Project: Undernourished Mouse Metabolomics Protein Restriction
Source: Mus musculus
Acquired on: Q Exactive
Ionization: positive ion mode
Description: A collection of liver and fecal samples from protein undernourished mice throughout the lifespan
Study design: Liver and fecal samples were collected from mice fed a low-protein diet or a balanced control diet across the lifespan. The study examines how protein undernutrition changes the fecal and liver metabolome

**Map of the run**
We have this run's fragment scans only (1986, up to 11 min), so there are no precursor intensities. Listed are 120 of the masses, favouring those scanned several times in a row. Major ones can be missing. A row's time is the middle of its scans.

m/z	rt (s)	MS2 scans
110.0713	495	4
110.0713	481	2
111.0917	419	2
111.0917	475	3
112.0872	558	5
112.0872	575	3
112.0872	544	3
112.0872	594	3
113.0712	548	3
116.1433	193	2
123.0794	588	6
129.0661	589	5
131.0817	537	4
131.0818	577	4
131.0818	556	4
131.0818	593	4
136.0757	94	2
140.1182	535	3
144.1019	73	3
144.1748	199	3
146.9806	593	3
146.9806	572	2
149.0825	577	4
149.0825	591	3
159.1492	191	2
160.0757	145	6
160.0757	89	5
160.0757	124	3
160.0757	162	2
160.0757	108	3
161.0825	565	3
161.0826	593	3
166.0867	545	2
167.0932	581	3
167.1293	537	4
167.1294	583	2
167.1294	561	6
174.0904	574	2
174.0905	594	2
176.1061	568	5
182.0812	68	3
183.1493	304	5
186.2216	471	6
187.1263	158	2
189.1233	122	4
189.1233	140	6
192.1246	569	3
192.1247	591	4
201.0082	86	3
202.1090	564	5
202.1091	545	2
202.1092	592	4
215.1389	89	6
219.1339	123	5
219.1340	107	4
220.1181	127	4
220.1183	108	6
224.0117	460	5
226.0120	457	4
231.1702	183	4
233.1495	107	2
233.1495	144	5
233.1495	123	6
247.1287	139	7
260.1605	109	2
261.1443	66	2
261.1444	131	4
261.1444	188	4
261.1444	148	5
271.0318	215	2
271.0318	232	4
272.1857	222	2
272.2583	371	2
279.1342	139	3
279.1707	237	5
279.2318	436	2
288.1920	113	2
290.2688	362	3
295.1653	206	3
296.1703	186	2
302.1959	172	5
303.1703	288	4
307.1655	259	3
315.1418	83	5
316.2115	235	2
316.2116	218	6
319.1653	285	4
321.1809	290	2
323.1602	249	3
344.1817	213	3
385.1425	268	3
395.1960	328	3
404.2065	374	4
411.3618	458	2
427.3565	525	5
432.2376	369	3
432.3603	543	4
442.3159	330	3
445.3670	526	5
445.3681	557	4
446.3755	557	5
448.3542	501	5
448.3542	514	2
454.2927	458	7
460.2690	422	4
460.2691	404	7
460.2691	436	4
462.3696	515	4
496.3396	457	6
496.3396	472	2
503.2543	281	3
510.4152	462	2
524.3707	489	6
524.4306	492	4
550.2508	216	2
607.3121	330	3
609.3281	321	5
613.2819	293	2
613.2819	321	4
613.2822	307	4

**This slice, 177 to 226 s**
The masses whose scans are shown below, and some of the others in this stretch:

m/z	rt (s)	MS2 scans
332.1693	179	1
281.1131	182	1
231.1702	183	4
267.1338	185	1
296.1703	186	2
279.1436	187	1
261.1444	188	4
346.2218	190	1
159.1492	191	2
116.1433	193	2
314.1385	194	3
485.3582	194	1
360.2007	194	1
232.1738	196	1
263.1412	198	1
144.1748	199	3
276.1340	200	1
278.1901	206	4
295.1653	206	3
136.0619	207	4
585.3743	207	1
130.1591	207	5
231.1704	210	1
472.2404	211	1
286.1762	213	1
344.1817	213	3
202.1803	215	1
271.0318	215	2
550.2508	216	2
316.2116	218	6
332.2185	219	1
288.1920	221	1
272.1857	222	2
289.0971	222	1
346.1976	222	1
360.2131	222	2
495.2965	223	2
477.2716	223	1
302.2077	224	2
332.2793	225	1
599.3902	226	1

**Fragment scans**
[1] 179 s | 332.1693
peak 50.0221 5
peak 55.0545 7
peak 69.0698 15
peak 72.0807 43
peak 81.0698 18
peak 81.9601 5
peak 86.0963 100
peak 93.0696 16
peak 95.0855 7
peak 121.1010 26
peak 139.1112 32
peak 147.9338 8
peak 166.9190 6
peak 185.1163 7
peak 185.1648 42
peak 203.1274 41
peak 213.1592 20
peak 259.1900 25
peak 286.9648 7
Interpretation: Best ion formula, uncertain: C15H26NO7+. Estimated probability 0.57.
Assigned peaks:
55.0545 = C4H7+
69.0698 = C5H9+
72.0807 = C4H10N+
81.0698 = C6H9+
86.0963 = C5H12N+
93.0696 = C7H9+
95.0855 = C7H11+
121.1010 = C9H13+
139.1112 = C9H15O+
185.1163 = C10H17O3+
203.1274 = C10H19O4+

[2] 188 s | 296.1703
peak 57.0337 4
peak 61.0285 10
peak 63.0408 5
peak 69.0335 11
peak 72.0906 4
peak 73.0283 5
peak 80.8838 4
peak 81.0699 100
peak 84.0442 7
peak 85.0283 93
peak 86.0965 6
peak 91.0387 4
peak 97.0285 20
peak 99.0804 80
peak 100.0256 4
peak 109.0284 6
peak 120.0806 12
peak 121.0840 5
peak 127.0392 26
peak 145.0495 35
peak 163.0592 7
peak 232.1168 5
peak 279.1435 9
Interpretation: Ion formula C12H26NO7+; adduct and structure open. Estimated probability 1.00. Likely class: Organooxygen compounds.
Assigned peaks:
61.0285 = C2H5O2+
69.0335 = C4H5O+
73.0283 = C3H5O2+
81.0699 = C6H9+
85.0283 = C4H5O2+
91.0387 = C3H7O3+
97.0285 = C5H5O2+
99.0804 = C6H11O+
109.0284 = C6H5O2+
127.0392 = C6H7O3+
145.0495 = C6H9O4+
163.0592 = C6H11O5+
232.1168 = C10H18NO5+
279.1435 = C12H23O7+

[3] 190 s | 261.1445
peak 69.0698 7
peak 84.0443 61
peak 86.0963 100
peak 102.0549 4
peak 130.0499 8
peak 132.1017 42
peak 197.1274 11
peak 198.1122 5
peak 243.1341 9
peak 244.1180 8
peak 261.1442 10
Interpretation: [M+H]+, C11H20N2O5, CC(C)CC(N=C(O)CCC(N)C(=O)O)C(=O)O, gamma-Glutamylleucine [level 2] A positional isomer or stereoisomer could give the same spectrum. (Organic acids and derivatives / Carboxylic acids and derivatives).
Assigned peaks:
84.0443 = C4H6NO+
86.0963 = C5H12N+
102.0549 = C4H8NO2+
130.0499 = C5H8NO3+
132.1017 = C6H14NO2+
198.1122 = C10H16NO3+
243.1341 = C11H19N2O4+
244.1180 = C11H18NO5+
261.1442 = C11H21N2O5+ precursor

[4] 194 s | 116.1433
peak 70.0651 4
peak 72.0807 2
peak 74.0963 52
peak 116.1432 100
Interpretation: Likely formula C7H17N ([M+H]+, ion C7H18N+). Estimated probability 0.96. Likely class: Organonitrogen compounds.
Assigned peaks:
72.0807 = C4H10N+
74.0963 = C4H12N+
116.1432 = C7H18N+ precursor
Ranked candidates for C7H17N [M+H]+:
N,N-diethylpropan-2-amine, CCN(CC)C(C)C 0.10
CCCN(CC)CC 0.06
something else 0.84

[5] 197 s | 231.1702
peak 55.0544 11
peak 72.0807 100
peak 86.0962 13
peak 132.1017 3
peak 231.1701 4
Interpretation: Likely formula C11H22N2O3 ([M+H]+, ion C11H23N2O3+). Estimated probability 1.00. Likely class: Carboxylic acids and derivatives.
Assigned peaks:
55.0544 = C4H7+
72.0807 = C4H10N+
86.0962 = C5H12N+
231.1701 = C11H23N2O3+ precursor
Ranked candidates for C11H22N2O3 [M+H]+:
Valylleucine, CC(C)CC(NC(=O)C(N)C(C)C)C(=O)O 0.08
ValylIsoleucine, CCC(C)C(NC(=O)C(N)C(C)C)C(=O)O 0.05
something else 0.87

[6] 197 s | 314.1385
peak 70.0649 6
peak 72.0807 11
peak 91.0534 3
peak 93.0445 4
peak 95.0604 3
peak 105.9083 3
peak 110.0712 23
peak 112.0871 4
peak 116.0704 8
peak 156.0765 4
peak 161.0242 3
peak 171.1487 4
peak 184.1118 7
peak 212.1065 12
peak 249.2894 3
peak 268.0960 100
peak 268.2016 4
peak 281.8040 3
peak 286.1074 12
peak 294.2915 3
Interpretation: Coumarin 314, CCOC(=O)c1cc2cc3c4c(c2oc1=O)CCCN4CCC3 or a close isomer (C18H19NO4, [M+H]+). Estimated probability 0.90. Likely class: Coumarins and derivatives.
Assigned peaks:
70.0649 = C4H8N+
72.0807 = C4H10N+
116.0704 = C5H10NO2+
184.1118 = C13H14N+
212.1065 = C14H14NO+
268.0960 = C16H14NO3+
286.1074 = C16H16NO4+
Ranked candidates for C18H19NO4 [M+H]+:
Coumarin 314, CCOC(=O)c1cc2cc3c4c(c2oc1=O)CCCN4CCC3 0.43
something else 0.57

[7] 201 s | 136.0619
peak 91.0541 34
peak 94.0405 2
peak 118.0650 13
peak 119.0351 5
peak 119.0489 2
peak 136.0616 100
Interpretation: Ion formula C5H6N5+; adduct and structure open.

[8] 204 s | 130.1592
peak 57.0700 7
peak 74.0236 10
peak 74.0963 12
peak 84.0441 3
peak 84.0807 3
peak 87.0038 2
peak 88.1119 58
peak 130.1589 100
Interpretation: Ion formula C8H20N+; adduct and structure open. Estimated probability 1.00. Likely class: Organonitrogen compounds.
Assigned peaks:
57.0700 = C4H9+
74.0963 = C4H12N+
88.1119 = C5H14N+
130.1589 = C8H20N+ precursor

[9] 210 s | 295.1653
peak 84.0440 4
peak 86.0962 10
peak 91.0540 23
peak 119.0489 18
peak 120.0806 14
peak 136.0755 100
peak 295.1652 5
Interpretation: H-Tyr-Leu-OH, C15H22N2O4, [M+H]+, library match (level 2). SMILES CC(C)CC(NC(=O)C(N)Cc1ccc(O)cc1)C(=O)O The isomer H-Tyr-Ile-OH (CCC(C)C(NC(=O)C(N)Cc1ccc(O)cc1)C(=O)O) fits about as well. Class: Carboxylic acids and derivatives.
Assigned peaks:
84.0440 = C4H6NO+
86.0962 = C5H12N+
91.0540 = C7H7+
119.0489 = C8H7O+
120.0806 = C8H10N+
136.0755 = C8H10NO+
295.1652 = C15H23N2O4+ precursor

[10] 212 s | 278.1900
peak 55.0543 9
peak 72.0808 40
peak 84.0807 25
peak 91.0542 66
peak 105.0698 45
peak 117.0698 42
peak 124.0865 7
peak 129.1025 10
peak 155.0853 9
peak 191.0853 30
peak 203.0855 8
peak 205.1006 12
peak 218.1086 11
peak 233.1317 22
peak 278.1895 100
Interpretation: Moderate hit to Amitriptyline, CN(C)CCC=C1c2ccccc2CCc2ccccc21; C20H23N as [M+H]+. The formula is firmer than the structure. Belongs to Dibenzocycloheptenes.
Assigned peaks:
84.0807 = C5H10N+
91.0542 = C7H7+
105.0698 = C8H9+
117.0698 = C9H9+
155.0853 = C12H11+
191.0853 = C15H11+
205.1006 = C16H13+
218.1086 = C17H14+•
233.1317 = C18H17+
278.1895 = C20H24N+ precursor

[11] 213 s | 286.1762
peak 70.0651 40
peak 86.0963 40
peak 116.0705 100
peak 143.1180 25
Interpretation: Likely formula C13H23N3O4 ([M+H]+, ion C13H24N3O4+). Estimated probability 0.96. Likely class: Carboxylic acids and derivatives.
Assigned peaks:
70.0651 = C4H8N+
86.0963 = C5H12N+
116.0705 = C5H10NO2+
143.1180 = C7H15N2O+
Ranked candidates for C13H23N3O4 [M+H]+:
Ala-Val-Pro, CC(N)C(=O)NC(C(=O)N1CCCC1C(=O)O)C(C)C 0.51
Val-Ala-Pro, CC(NC(=O)C(N)C(C)C)C(=O)N1CCCC1C(=O)O 0.04
CC(C)CC(N)C(=O)NCC(=O)N1CCCC1C(=O)O 0.04
something else 0.41

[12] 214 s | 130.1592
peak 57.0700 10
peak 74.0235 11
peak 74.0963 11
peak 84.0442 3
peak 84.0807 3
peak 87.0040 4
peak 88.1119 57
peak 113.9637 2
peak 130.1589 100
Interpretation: Ion formula C8H20N+; adduct and structure open. Estimated probability 1.00.
Assigned peaks:
57.0700 = C4H9+
74.0963 = C4H12N+
88.1119 = C5H14N+
130.1589 = C8H20N+ precursor

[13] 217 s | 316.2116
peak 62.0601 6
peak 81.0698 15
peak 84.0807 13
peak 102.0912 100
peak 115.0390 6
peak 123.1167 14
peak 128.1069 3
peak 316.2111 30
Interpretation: Ion formula C16H30NO5+; adduct and structure open. Estimated probability 1.00. Likely class: Fatty Acyls.
Assigned peaks:
62.0601 = C2H8NO+
81.0698 = C6H9+
84.0807 = C5H10N+
102.0912 = C5H12NO+
115.0390 = C5H7O3+
123.1167 = C9H15+
316.2111 = C16H30NO5+ precursor

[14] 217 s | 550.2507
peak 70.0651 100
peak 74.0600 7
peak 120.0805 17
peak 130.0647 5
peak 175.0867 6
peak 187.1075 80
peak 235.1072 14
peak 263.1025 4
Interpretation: Ion formula C25H36N5O9+; adduct and structure open. Estimated probability 0.97. Likely class: Polypeptides.
Assigned peaks:
70.0651 = C4H8N+
74.0600 = C3H8NO+
120.0805 = C8H10N+
130.0647 = C9H8N+
175.0867 = C10H11N2O+
187.1075 = C8H15N2O3+
235.1072 = C12H15N2O3+
263.1025 = C13H15N2O4+

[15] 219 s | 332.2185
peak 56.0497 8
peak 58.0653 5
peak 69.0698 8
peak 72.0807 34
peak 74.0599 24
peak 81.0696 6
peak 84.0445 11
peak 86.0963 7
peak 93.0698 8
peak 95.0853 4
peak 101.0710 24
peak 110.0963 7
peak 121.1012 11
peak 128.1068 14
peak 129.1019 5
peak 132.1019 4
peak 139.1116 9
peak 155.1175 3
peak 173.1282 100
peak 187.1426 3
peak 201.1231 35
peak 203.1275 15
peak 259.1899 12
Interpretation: Likely formula C15H29N3O5 ([M+H]+, ion C15H30N3O5+). Estimated probability 0.98.
Assigned peaks:
56.0497 = C3H6N+
58.0653 = C3H8N+
69.0698 = C5H9+
72.0807 = C4H10N+
74.0599 = C3H8NO+
81.0696 = C6H9+
84.0445 = C4H6NO+
86.0963 = C5H12N+
93.0698 = C7H9+
101.0710 = C4H9N2O+
110.0963 = C7H12N+
121.1012 = C9H13+
128.1068 = C7H14NO+
129.1019 = C6H13N2O+
139.1116 = C9H15O+
173.1282 = C8H17N2O2+
201.1231 = C9H17N2O3+
203.1275 = C10H19O4+
259.1899 = C14H27O4+
Ranked candidates for C15H29N3O5 [M+H]+:
Thr-Val-Ile, CCC(C)C(NC(=O)C(NC(=O)C(N)C(C)O)C(C)C)C(=O)O 0.21
Thr-Val-Leu, CC(C)CC(NC(=O)C(NC(=O)C(N)C(C)O)C(C)C)C(=O)O 0.17
something else 0.62

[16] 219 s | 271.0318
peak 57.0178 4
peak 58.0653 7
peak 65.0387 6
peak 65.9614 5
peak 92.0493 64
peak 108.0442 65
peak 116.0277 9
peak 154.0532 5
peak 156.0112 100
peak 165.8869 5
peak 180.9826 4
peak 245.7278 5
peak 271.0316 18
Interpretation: C9H10N4O2S2, seen as [M+H]+. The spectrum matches sulfamethizole, Cc1nnc(NS(=O)(=O)c2ccc(N)cc2)s1 (MSI level 2). Stereochemistry is not determined. (Benzenoids > Benzene and substituted derivatives).
Assigned peaks:
65.0387 = C5H5+
92.0493 = C6H6N+ (piece *c1ccc(N)cc1)
108.0442 = C6H6NO+
116.0277 = C3H6N3S+
156.0112 = C6H6NO2S+ (piece *S(=O)(=O)c1ccc(N)cc1)
271.0316 = C9H11N4O2S2+ precursor

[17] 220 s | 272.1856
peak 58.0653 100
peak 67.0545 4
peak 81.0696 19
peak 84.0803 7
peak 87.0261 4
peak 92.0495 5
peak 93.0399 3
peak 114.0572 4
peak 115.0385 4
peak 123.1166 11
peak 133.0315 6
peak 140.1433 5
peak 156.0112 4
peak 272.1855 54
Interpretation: Likely formula C14H25NO4 ([M+H]+, ion C14H26NO4+). Estimated probability 0.96.
Assigned peaks:
58.0653 = C3H8N+
81.0696 = C6H9+
84.0803 = C5H10N+
92.0495 = C6H6N+
115.0385 = C5H7O3+
123.1166 = C9H15+
140.1433 = C9H18N+
272.1855 = C14H26NO4+ precursor
Ranked candidates for C14H25NO4 [M+H]+:
COC(=O)CCC(=O)OC1CC(C)(C)NC(C)(C)C1 0.25
CC1(C)CC(OC(=O)CCCC(=O)O)CC(C)(C)N1 0.23
CC(CC(=O)OC1CC(C)(C)NC(C)(C)C1)C(=O)O 0.04
something else 0.48

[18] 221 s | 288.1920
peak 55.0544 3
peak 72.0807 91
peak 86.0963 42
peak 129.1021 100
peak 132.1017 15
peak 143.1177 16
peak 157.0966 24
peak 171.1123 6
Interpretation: Likely formula C13H25N3O4 ([M+H]+, ion C13H26N3O4+). Estimated probability 0.99.
Assigned peaks:
72.0807 = C4H10N+
86.0963 = C5H12N+
129.1021 = C6H13N2O+
132.1017 = C6H14NO2+
143.1177 = C7H15N2O+
157.0966 = C7H13N2O2+
171.1123 = C8H15N2O2+
Ranked candidates for C13H25N3O4 [M+H]+:
Gly-Val-Leu, CC(C)CC(NC(=O)C(NC(=O)CN)C(C)C)C(=O)O 0.32
Gly-Val-Ile, CCC(C)C(NC(=O)C(NC(=O)CN)C(C)C)C(=O)O 0.07
something else 0.61

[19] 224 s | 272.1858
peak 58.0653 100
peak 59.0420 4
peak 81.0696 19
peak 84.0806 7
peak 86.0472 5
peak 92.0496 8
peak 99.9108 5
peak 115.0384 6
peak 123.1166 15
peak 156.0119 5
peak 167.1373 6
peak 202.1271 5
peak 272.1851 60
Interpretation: Likely formula C14H25NO4 ([M+H]+, ion C14H26NO4+). Estimated probability 0.95. Likely class: Fatty Acyls.
Assigned peaks:
58.0653 = C3H8N+
81.0696 = C6H9+
84.0806 = C5H10N+
92.0496 = C6H6N+
115.0384 = C5H7O3+
123.1166 = C9H15+
272.1851 = C14H26NO4+ precursor
Ranked candidates for C14H25NO4 [M+H]+:
COC(=O)CCC(=O)OC1CC(C)(C)NC(C)(C)C1 0.25
CC1(C)CC(OC(=O)CCCC(=O)O)CC(C)(C)N1 0.23
CC(CC(=O)OC1CC(C)(C)NC(C)(C)C1)C(=O)O 0.04
something else 0.48

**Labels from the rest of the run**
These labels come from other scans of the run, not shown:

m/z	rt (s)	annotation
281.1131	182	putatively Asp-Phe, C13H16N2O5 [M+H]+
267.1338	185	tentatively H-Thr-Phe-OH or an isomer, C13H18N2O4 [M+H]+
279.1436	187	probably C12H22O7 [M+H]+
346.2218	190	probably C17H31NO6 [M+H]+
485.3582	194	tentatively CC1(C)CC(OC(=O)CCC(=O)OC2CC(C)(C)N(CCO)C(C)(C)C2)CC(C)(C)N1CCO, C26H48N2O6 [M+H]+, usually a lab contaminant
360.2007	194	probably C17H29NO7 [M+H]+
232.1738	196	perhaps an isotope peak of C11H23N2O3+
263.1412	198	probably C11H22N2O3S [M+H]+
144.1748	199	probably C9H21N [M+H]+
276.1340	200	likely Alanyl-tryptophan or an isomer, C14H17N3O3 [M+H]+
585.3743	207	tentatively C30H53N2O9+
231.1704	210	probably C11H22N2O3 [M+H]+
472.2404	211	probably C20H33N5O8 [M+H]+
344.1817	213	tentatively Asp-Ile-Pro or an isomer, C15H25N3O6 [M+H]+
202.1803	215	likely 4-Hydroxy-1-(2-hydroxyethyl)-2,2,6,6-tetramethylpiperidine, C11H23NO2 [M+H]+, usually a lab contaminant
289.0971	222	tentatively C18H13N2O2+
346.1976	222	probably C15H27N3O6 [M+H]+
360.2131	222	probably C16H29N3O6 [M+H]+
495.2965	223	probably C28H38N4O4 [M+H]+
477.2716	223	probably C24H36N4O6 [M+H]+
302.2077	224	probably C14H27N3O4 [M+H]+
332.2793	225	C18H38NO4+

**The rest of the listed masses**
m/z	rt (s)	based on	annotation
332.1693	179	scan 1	tentatively C15H26NO7+
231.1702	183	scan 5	probably C11H22N2O3 [M+H]+
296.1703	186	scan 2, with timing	probably [M+NH4]+ of the molecule that gives 279.1436 (C12H22O7)
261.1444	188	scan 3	putatively gamma-Glutamylleucine or an isomer, C11H20N2O5 [M+H]+
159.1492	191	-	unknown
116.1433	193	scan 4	probably C7H17N [M+H]+
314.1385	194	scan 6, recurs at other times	Coumarin 314 or an isomer, C18H19NO4 [M+H]+, usually a lab contaminant (perhaps background, or a peak's tail)
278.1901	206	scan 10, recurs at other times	tentatively Amitriptyline or an isomer, C20H23N [M+H]+ (perhaps background, or a peak's tail)
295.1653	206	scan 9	putatively H-Tyr-Leu-OH or an isomer, C15H22N2O4 [M+H]+
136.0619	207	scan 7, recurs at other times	probably C5H6N5+ (perhaps background, or a peak's tail)
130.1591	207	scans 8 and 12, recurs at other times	C8H20N+ (perhaps background, or a peak's tail)
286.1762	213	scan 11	probably C13H23N3O4 [M+H]+
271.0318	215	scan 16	putatively sulfamethizole, C9H10N4O2S2 [M+H]+, often an added standard
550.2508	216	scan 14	C25H36N5O9+
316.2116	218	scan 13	C16H30NO5+
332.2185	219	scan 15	probably C15H29N3O5 [M+H]+
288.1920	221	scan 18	probably C13H25N3O4 [M+H]+
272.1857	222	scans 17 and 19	probably C14H25NO4 [M+H]+
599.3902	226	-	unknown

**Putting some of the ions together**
- At 187 s, 2 masses probably come from one molecule, C12H22O7: 279.1436 [M+H]+ and 296.1703 [M+NH4]+.